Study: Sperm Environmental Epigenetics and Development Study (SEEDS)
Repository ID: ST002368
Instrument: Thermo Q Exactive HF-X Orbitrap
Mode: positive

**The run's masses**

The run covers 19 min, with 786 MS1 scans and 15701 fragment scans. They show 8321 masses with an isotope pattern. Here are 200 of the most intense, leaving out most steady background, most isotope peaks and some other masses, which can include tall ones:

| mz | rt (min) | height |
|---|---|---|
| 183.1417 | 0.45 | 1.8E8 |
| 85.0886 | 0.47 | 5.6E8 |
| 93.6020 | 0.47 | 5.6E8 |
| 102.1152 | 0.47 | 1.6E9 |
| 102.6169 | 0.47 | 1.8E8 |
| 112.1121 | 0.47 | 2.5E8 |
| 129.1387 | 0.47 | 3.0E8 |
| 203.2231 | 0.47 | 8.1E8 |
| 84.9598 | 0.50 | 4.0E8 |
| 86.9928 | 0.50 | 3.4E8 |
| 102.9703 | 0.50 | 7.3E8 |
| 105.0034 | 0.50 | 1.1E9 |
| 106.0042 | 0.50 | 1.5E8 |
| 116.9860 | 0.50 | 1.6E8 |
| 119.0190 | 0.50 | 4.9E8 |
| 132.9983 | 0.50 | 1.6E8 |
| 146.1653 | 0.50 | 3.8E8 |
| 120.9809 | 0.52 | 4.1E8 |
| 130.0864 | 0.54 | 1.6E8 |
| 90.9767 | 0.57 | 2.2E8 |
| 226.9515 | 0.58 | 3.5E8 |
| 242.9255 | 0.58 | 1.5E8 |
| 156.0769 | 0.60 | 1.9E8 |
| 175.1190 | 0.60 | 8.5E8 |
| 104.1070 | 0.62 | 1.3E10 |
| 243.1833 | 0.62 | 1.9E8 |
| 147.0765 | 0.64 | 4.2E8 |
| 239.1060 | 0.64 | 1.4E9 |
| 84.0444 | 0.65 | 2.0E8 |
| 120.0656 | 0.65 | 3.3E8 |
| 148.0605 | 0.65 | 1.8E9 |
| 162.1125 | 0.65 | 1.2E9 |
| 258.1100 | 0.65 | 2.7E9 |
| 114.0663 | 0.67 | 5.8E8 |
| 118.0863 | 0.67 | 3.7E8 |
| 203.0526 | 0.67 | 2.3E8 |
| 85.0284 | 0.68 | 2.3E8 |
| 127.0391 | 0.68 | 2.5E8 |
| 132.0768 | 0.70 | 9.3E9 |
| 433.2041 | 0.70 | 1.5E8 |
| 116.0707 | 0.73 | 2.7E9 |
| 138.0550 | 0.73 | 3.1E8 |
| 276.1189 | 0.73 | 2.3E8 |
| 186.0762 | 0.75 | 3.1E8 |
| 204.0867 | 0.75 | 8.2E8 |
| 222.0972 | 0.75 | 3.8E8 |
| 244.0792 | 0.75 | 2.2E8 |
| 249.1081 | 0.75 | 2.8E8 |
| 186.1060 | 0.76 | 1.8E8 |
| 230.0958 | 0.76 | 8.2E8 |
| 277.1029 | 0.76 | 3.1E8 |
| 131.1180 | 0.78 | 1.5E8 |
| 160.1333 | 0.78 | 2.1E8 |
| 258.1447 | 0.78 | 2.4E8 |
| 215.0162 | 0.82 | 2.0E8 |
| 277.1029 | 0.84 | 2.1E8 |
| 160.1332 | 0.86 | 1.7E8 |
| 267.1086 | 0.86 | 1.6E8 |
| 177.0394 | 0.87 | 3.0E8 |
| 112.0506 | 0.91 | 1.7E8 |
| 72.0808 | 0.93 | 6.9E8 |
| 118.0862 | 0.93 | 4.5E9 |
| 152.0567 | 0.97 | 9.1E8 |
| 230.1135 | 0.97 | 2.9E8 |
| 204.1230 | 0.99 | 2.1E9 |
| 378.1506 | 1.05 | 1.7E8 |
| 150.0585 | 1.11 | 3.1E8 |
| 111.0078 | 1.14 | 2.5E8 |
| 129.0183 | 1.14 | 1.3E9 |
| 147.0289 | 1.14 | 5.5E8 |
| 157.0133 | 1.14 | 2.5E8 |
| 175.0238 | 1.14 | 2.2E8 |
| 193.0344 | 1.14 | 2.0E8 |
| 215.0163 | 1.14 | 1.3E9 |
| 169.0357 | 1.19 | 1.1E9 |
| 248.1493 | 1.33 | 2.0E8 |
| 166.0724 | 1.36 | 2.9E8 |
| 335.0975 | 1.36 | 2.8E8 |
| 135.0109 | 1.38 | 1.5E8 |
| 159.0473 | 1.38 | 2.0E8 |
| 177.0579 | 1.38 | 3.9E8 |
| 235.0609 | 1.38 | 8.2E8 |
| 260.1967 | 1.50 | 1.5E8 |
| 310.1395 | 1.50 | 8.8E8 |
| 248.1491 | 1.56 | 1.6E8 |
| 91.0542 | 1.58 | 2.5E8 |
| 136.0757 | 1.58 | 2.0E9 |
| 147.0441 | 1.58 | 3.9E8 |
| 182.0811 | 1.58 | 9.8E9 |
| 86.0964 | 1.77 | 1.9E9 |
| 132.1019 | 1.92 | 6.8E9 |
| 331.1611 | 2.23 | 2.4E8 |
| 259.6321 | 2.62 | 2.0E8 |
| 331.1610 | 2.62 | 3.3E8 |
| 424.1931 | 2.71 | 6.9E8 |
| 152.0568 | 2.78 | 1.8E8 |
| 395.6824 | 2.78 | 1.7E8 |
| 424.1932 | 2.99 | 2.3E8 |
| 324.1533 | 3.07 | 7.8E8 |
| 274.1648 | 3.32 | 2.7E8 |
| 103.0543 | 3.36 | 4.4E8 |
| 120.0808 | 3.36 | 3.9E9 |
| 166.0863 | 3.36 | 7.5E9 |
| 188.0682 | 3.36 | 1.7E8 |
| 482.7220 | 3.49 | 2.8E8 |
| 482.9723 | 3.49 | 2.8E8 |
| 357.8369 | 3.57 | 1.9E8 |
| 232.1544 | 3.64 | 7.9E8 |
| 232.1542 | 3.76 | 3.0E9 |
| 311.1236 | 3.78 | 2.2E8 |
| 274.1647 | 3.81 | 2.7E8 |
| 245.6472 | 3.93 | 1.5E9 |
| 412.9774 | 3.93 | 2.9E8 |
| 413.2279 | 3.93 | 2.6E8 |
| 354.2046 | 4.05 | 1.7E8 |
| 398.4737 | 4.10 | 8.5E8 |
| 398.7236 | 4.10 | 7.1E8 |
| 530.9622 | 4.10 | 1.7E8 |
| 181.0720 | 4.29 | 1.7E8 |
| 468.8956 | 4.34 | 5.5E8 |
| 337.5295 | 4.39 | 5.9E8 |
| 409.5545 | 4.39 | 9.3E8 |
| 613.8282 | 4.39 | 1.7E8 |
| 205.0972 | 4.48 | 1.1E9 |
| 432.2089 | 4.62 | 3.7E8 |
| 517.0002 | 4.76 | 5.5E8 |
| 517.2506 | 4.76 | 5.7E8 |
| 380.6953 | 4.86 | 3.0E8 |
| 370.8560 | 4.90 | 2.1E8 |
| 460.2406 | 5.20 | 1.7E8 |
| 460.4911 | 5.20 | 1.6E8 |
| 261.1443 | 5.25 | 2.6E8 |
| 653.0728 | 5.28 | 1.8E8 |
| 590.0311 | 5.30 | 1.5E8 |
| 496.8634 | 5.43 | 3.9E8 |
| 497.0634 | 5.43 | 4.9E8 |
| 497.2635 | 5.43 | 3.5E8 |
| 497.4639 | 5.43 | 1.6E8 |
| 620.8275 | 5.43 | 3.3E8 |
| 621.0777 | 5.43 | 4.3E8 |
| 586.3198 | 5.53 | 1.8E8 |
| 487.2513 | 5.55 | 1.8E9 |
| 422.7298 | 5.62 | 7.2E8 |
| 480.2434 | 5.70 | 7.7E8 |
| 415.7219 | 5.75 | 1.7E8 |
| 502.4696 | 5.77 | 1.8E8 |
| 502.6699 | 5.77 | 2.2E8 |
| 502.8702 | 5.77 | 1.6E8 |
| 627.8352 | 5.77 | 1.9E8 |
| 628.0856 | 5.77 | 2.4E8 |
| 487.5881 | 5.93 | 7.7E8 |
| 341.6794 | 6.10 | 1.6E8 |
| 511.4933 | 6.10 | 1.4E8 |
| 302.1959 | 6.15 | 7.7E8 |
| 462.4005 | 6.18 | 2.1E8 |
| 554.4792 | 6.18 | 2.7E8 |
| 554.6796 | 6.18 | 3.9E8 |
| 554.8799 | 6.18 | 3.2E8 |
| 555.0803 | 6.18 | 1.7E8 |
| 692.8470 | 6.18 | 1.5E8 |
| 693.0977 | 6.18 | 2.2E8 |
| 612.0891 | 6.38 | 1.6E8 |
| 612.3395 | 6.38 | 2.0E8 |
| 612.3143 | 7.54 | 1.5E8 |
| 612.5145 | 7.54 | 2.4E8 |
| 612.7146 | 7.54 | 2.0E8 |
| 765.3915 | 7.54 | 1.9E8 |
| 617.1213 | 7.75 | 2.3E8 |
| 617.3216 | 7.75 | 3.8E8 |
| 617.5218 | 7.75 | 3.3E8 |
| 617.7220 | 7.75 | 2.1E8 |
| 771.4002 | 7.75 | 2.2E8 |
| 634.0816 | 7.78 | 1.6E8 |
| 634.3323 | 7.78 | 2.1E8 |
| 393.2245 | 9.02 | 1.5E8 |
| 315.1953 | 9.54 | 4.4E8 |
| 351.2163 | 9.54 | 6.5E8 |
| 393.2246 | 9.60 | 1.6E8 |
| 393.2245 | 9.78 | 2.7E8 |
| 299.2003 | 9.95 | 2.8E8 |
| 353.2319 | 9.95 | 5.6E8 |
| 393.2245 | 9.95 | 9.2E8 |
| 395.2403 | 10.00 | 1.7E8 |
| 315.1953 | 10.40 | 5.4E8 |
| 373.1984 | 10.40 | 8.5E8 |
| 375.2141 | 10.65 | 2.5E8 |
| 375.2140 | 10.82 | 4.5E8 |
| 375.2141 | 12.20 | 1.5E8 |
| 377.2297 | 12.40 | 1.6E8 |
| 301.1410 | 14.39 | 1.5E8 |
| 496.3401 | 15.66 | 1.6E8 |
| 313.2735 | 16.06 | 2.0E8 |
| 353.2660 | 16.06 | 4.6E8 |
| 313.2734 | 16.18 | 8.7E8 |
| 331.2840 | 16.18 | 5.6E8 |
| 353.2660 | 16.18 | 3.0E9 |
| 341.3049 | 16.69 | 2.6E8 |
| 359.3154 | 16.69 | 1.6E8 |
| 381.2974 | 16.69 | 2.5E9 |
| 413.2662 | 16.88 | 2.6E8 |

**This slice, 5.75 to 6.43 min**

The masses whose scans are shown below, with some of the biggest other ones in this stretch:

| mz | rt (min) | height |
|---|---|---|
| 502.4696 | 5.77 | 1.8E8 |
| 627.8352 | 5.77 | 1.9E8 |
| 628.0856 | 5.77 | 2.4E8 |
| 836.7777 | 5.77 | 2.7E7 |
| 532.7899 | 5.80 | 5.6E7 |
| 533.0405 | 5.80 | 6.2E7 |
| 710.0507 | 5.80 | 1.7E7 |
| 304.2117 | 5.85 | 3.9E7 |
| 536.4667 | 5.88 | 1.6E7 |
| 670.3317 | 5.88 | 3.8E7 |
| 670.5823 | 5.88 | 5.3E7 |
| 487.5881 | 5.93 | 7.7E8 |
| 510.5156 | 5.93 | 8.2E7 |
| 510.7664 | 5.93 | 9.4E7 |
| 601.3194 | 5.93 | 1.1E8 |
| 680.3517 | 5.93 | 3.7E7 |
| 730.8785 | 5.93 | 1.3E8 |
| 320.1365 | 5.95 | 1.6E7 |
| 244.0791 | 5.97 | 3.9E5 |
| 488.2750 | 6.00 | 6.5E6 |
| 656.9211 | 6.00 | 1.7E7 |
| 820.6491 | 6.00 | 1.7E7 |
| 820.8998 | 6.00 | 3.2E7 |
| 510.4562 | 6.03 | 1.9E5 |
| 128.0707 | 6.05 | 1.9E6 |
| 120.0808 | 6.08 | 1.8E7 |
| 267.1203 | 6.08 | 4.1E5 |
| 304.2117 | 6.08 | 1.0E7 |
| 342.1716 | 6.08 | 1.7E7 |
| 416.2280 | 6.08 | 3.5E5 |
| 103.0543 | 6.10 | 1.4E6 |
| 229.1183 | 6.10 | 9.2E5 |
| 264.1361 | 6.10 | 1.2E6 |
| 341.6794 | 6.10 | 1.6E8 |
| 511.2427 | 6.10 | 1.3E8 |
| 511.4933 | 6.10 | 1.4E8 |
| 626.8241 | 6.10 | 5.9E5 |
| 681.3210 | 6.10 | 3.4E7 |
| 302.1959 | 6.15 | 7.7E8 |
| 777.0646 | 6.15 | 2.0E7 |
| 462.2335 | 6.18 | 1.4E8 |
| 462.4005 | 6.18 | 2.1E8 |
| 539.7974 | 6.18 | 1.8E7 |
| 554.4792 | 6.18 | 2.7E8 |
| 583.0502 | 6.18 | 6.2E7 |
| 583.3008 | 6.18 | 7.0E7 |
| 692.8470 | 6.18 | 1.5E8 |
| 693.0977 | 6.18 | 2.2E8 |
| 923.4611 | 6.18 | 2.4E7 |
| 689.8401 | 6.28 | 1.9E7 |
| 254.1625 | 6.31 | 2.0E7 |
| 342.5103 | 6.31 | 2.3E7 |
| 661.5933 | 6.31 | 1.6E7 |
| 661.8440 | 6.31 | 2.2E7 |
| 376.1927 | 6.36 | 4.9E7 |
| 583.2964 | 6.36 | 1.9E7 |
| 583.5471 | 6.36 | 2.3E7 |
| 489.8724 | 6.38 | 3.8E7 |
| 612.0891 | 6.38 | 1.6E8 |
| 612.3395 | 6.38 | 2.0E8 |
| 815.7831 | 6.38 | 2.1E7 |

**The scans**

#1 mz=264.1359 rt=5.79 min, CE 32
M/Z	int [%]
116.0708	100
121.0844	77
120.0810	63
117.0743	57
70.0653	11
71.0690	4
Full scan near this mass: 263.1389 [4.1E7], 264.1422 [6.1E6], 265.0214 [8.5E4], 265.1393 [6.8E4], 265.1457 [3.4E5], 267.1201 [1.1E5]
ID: Fragments with one fitting formula: 120.0810 C8H10N+, 116.0708 C5H10NO2+, 70.0653 C4H8N+. The spectrum may be mixed.

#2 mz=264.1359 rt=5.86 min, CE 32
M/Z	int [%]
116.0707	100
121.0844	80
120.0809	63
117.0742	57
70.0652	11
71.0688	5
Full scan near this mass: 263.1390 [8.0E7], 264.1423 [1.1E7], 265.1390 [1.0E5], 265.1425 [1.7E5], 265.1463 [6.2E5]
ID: Fragments with one fitting formula: 120.0809 C8H10N+, 116.0707 C5H10NO2+, 70.0652 C4H8N+. The spectrum may be mixed.

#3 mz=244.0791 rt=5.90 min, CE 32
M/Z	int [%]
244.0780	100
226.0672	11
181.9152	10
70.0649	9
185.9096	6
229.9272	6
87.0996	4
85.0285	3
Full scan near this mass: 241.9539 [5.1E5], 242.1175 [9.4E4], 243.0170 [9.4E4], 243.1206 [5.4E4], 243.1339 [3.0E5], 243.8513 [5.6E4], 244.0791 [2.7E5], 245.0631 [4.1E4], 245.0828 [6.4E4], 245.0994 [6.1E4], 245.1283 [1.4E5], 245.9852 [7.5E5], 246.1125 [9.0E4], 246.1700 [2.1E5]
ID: Best ion formula, uncertain: C8H15NNaO6+.

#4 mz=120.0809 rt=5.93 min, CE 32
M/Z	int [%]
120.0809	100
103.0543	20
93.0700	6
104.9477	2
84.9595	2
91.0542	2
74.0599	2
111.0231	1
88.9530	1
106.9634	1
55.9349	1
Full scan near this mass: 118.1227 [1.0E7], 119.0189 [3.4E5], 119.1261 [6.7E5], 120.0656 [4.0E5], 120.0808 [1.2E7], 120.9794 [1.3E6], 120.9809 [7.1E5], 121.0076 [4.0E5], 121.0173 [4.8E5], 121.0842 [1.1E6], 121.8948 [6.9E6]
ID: Ion formula C8H10N+; adduct and structure open. Likely class: Organonitrogen compounds.
Fragment ions: 91.0542 C7H7+ (loss of CH3N); 93.0700 C7H9+ (loss of HCN); 103.0543 C8H7+ (loss of NH3); 120.0809 precursor

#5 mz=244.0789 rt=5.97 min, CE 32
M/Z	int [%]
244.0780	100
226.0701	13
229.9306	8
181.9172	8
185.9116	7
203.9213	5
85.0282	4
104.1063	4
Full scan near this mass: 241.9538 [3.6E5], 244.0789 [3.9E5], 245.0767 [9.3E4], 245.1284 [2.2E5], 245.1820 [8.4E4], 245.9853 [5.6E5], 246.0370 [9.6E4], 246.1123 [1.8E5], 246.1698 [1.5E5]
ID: Ion formula C8H15NNaO6+; adduct and structure open.

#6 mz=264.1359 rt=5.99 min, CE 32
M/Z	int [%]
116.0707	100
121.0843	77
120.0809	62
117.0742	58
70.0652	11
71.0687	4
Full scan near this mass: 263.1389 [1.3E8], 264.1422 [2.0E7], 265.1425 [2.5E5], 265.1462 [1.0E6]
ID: Fragments with one fitting formula: 120.0809 C8H10N+, 116.0707 C5H10NO2+, 70.0652 C4H8N+. The spectrum may be mixed.

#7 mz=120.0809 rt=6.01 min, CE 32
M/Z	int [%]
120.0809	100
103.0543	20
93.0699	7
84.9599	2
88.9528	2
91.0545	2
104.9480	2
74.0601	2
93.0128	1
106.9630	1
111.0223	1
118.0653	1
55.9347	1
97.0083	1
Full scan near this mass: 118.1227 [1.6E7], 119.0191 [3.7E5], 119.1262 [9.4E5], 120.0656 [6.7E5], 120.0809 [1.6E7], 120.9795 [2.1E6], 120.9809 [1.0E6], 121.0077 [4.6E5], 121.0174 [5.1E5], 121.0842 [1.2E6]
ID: Ion formula C8H10N+; adduct and structure open.
Fragment ions: 91.0545 C7H7+ (loss of CH3N); 93.0699 C7H9+ (loss of HCN); 103.0543 C8H7+ (loss of NH3); 120.0809 precursor

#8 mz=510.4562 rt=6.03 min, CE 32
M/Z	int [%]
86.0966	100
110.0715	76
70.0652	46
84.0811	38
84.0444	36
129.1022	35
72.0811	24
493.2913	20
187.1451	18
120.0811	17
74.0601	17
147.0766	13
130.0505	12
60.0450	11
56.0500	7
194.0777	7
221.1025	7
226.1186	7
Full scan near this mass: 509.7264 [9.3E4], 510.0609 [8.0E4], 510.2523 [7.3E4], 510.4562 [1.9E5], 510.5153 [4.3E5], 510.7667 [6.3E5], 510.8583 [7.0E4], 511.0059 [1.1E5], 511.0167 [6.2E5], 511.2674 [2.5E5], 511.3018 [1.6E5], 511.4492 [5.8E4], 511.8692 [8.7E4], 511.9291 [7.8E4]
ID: Fragments with one fitting formula: 147.0766 C5H11N2O3+, 130.0505 C5H8NO3+, 129.1022 C6H13N2O+, 120.0811 C8H10N+, 110.0715 C5H8N3+, 86.0966 C5H12N+, 84.0811 C5H10N+, 84.0444 C4H6NO+, 74.0601 C3H8NO+, 72.0811 C4H10N+, 70.0652 C4H8N+, 60.0450 C2H6NO+, 56.0500 C3H6N+. The spectrum may be mixed.

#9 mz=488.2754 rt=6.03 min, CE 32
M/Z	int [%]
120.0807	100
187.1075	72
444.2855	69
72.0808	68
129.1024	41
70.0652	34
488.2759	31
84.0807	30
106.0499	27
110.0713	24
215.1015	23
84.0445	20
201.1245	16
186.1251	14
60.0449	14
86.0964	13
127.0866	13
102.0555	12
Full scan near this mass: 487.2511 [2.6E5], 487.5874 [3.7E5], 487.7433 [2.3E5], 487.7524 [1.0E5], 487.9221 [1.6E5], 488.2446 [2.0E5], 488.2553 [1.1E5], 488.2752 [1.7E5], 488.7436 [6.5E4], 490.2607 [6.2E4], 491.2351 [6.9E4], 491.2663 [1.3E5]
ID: Mass differences fit CO2 to 444.2855. Fragments with one fitting formula: 129.1024 C6H13N2O+, 127.0866 C6H11N2O+, 120.0807 C8H10N+, 110.0713 C5H8N3+, 106.0499 C3H8NO3+, 102.0555 C4H8NO2+, 86.0964 C5H12N+, 84.0807 C5H10N+, 84.0445 C4H6NO+, 72.0808 C4H10N+, 70.0652 C4H8N+, 60.0449 C2H6NO+. Candidate ion formulas, none certain: C26H38N3O6+, score 0.32. The spectrum may be mixed.

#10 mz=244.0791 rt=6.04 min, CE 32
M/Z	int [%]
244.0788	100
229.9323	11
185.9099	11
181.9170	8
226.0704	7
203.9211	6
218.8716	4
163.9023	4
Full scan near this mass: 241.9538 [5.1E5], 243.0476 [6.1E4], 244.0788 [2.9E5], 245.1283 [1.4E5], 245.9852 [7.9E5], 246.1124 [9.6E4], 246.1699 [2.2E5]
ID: Best ion formula, uncertain: C8H15NNaO6+.

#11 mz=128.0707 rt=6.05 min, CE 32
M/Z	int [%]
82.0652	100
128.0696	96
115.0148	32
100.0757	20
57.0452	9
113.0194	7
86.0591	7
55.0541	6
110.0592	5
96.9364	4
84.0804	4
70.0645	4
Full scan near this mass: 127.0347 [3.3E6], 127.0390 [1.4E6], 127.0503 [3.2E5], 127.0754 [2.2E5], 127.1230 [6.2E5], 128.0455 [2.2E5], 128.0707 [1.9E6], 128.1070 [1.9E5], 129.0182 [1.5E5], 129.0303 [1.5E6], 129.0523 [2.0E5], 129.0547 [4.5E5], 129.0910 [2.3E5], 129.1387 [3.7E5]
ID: Ion formula C6H10NO2+; adduct and structure open. Likely class: Carboxylic acids and derivatives.
Structure candidates, most likely first: 2,3,4,5-tetrahydropyridine-2-carboxylic acid, O=C(O)C1CCCC=N1 as [M+H]+ (0.12); O=C(O)C1CCC(O)CN1 as [M+H-H2O]+ (0.06); Allysine, NC(CCCC=O)C(=O)O as [M+H-H2O]+ (0.04); none of these (0.78)
Fragment ions: 55.0541 C4H7+ (loss of C2H3NO2); 82.0652 C5H8N+ (loss of CH2O2); 100.0757 C5H10NO+ (loss of CO); 110.0592 C6H8NO+ (loss of H2O); 128.0696 precursor

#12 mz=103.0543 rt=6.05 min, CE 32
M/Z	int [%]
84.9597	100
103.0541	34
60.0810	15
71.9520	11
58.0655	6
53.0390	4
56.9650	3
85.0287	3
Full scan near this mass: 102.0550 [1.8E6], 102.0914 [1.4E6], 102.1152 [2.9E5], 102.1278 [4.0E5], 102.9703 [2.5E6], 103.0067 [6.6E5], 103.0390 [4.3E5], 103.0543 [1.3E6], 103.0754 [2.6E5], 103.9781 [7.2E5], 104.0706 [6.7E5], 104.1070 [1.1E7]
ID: Elutes with scan 4, whose fragments include this mass, so it may be a piece broken off in the ion source. From this scan alone: Best ion formula, uncertain: C8H7+. Another ion of the same compound would help confirm this. Some main peaks are unassigned, so the spectrum may be mixed. The spectrum may be mixed.

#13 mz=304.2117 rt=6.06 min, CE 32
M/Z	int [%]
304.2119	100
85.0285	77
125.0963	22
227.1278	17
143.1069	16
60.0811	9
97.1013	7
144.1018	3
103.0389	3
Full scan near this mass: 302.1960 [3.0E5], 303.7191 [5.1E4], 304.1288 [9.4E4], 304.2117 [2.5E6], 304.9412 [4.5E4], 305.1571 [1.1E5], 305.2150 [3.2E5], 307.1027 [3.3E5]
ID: CAR 8:0;O, C15H29NO5, [M+H]+; acylcarnitine by its class-specific fragments. Only the carbons, unsaturation and extra oxygens of the chain are known.
Fragment ions: 60.0811 C3H10N+; 85.0285 C4H5O2+; 97.1013 C7H13+; 125.0963 C8H13O+; 143.1069 C8H15O2+; 144.1018 C7H14NO2+; 227.1278 C12H19O4+; 304.2119 precursor

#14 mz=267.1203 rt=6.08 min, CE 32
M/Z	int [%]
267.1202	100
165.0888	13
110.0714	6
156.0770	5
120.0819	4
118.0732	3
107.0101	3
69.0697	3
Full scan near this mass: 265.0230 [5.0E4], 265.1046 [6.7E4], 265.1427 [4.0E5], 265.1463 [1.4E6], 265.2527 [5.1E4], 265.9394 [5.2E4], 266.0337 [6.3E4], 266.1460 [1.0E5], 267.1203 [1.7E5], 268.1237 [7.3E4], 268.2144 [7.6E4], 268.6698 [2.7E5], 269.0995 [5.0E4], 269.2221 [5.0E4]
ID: Fragments with one fitting formula: 156.0770 C6H10N3O2+, 110.0714 C5H8N3+, 69.0697 C5H9+.

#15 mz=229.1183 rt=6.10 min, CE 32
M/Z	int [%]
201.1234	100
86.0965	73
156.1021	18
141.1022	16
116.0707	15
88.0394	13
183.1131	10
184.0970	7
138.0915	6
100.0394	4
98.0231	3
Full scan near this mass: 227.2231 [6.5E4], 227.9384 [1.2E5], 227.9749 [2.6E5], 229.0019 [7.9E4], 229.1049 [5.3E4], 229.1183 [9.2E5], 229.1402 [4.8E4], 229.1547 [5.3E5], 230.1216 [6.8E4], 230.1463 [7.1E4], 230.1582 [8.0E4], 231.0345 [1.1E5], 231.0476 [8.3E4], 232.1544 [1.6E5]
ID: Ion formula C10H17N2O4+; adduct and structure open. Likely class: Carboxylic acids and derivatives.
Structure candidates, most likely first: CC(C)CC1NC(=O)C(CC(=O)O)NC1=O as [M+H]+ (0.12); Asp-Ile, CCC(C)C(NC(=O)C(N)CC(=O)O)C(=O)O as [M+H-H2O]+ (0.05); aspartylleucine, CC(C)CC(NC(=O)C(N)CC(=O)O)C(=O)O as [M+H-H2O]+ (0.04); none of these (0.79)
Fragment ions: 86.0965 C5H12N+; 88.0394 C3H6NO2+; 100.0394 C4H6NO2+; 116.0707 C5H10NO2+; 138.0915 C8H12NO+ (loss of C2H5NO3); 141.1022 C7H13N2O+ (loss of C3H4O3); 156.1021 C8H14NO2+ (loss of C2H3NO2); 183.1131 C9H15N2O2+ (loss of CH2O2); 184.0970 C9H14NO3+ (loss of CH3NO); 201.1234 C9H17N2O3+ (loss of CO)

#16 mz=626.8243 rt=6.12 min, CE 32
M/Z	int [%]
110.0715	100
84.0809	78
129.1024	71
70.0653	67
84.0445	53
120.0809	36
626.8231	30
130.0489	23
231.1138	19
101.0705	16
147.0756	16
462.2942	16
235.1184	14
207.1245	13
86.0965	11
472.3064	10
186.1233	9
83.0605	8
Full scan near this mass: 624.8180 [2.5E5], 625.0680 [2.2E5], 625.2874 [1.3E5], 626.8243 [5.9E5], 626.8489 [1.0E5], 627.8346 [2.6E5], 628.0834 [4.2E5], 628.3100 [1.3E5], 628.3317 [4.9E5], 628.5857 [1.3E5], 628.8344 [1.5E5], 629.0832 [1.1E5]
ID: Fragments with one fitting formula: 129.1024 C6H13N2O+, 120.0809 C8H10N+, 110.0715 C5H8N3+, 101.0705 C4H9N2O+, 86.0965 C5H12N+, 84.0809 C5H10N+, 84.0445 C4H6NO+, 83.0605 C4H7N2+, 70.0653 C4H8N+.

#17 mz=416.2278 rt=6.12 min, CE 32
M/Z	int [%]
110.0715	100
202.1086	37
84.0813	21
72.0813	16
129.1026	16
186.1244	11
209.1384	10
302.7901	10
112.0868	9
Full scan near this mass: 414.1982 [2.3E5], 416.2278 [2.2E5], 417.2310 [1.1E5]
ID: Fragments with one fitting formula: 129.1026 C6H13N2O+, 112.0868 C5H10N3+, 110.0715 C5H8N3+, 84.0813 C5H10N+, 72.0813 C4H10N+.

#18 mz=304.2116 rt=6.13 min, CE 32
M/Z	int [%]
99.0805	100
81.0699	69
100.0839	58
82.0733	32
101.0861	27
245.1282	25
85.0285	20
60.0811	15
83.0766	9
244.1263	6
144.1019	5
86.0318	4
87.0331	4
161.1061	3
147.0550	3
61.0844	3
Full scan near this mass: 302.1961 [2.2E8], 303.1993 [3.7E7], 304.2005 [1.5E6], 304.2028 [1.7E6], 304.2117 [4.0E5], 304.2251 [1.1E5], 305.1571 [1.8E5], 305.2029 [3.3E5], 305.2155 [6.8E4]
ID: Fragments with one fitting formula: 99.0805 C6H11O+, 85.0285 C4H5O2+, 81.0699 C6H9+, 60.0811 C3H10N+. The spectrum may be mixed.

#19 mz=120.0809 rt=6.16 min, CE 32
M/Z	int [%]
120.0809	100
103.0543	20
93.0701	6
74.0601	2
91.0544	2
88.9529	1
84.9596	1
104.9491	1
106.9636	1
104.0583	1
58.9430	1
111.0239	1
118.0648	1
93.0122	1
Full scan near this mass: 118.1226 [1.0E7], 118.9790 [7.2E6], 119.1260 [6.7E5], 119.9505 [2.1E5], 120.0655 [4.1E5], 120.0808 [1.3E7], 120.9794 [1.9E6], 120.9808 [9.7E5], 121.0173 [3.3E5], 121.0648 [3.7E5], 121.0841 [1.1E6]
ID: Ion formula C8H10N+; adduct and structure open.
Fragment ions: 91.0544 C7H7+ (loss of CH3N); 93.0701 C7H9+ (loss of HCN); 103.0543 C8H7+ (loss of NH3); 120.0809 precursor

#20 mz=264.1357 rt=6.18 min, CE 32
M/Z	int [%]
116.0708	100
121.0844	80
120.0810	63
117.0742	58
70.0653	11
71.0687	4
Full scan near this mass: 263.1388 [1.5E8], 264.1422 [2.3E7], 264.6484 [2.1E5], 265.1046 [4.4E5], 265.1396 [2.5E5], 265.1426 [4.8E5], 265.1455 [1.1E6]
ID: Fragments with one fitting formula: 120.0810 C8H10N+, 116.0708 C5H10NO2+, 70.0653 C4H8N+. The spectrum may be mixed.

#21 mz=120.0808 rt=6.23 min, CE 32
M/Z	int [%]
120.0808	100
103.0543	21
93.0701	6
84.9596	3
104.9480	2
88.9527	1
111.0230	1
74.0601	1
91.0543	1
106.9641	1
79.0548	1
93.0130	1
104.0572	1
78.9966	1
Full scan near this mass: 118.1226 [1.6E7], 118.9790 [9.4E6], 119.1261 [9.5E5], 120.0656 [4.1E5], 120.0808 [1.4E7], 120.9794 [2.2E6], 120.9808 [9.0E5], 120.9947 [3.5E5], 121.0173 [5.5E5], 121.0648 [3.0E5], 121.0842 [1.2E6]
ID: Ion formula C8H10N+; adduct and structure open. Likely class: Organonitrogen compounds.
Fragment ions: 91.0543 C7H7+ (loss of CH3N); 93.0701 C7H9+ (loss of HCN); 103.0543 C8H7+ (loss of NH3); 120.0808 precursor

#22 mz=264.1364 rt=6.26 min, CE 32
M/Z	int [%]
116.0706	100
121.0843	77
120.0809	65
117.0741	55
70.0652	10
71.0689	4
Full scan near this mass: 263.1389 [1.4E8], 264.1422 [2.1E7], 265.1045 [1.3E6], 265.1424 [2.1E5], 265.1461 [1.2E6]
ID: Fragments with one fitting formula: 120.0809 C8H10N+, 116.0706 C5H10NO2+, 70.0652 C4H8N+. The spectrum may be mixed.

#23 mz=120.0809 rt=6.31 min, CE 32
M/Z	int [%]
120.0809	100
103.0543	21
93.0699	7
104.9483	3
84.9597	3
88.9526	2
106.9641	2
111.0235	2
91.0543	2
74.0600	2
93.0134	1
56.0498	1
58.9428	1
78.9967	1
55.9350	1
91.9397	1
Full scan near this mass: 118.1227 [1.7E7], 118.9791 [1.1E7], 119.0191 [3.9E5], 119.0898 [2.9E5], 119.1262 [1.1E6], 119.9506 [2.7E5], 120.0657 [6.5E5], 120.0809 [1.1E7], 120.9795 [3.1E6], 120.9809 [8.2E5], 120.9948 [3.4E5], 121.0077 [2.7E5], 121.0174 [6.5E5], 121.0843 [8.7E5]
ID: Ion formula C8H10N+; adduct and structure open. Likely class: Organonitrogen compounds.
Fragment ions: 56.0498 C3H6N+ (loss of C5H4); 91.0543 C7H7+ (loss of CH3N); 93.0699 C7H9+ (loss of HCN); 103.0543 C8H7+ (loss of NH3); 120.0809 precursor

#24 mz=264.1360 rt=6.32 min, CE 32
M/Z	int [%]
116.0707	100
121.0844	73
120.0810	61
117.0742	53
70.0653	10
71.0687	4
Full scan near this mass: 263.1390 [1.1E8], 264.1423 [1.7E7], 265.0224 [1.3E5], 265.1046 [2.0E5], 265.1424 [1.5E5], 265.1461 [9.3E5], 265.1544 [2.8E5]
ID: Fragments with one fitting formula: 120.0810 C8H10N+, 116.0707 C5H10NO2+, 70.0653 C4H8N+. The spectrum may be mixed.

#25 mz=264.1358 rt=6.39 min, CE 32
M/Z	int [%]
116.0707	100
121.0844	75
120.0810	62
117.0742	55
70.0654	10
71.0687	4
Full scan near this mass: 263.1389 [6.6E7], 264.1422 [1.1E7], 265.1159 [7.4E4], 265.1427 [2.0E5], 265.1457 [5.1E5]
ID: Fragments with one fitting formula: 120.0810 C8H10N+, 116.0707 C5H10NO2+, 70.0654 C4H8N+. The spectrum may be mixed.

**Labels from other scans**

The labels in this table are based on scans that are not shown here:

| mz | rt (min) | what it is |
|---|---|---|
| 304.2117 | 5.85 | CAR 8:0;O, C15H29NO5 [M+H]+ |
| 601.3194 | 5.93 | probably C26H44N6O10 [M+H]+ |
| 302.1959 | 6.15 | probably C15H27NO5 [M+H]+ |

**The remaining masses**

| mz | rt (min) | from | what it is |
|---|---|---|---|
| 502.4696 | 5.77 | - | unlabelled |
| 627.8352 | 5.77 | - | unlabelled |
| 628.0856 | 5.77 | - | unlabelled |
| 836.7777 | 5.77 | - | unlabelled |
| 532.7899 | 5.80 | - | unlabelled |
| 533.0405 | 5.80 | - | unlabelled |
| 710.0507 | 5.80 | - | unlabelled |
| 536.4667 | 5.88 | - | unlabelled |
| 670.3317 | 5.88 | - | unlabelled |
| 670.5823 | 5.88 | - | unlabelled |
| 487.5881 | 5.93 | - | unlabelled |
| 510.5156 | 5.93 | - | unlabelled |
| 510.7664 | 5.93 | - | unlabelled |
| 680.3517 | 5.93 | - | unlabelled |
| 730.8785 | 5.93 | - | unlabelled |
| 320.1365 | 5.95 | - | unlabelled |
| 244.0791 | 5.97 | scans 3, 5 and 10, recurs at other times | tentatively C8H15NNaO6+ (perhaps background, or a peak's tail) |
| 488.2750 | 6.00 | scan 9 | unlabelled |
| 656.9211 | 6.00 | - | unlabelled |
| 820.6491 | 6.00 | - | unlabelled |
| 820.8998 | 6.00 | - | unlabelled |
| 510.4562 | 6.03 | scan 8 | unlabelled |
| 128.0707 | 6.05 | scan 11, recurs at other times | C6H10NO2+ (perhaps background, or a peak's tail) |
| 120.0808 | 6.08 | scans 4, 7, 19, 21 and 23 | C8H10N+ |
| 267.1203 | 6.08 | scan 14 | unlabelled |
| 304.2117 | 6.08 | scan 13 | CAR 8:0;O, C15H29NO5 [M+H]+ |
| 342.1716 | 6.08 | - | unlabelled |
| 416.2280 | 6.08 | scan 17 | unlabelled |
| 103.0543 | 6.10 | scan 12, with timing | C8H7+, probably an in-source fragment of the molecule that gives 120.0808 (C8H10N+) |
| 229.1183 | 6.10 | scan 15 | C10H17N2O4+ |
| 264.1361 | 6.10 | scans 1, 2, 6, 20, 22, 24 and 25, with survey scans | probably an isotope peak of 263.1389 |
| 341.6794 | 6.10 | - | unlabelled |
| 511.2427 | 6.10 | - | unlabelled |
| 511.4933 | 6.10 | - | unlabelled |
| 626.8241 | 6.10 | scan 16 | unlabelled |
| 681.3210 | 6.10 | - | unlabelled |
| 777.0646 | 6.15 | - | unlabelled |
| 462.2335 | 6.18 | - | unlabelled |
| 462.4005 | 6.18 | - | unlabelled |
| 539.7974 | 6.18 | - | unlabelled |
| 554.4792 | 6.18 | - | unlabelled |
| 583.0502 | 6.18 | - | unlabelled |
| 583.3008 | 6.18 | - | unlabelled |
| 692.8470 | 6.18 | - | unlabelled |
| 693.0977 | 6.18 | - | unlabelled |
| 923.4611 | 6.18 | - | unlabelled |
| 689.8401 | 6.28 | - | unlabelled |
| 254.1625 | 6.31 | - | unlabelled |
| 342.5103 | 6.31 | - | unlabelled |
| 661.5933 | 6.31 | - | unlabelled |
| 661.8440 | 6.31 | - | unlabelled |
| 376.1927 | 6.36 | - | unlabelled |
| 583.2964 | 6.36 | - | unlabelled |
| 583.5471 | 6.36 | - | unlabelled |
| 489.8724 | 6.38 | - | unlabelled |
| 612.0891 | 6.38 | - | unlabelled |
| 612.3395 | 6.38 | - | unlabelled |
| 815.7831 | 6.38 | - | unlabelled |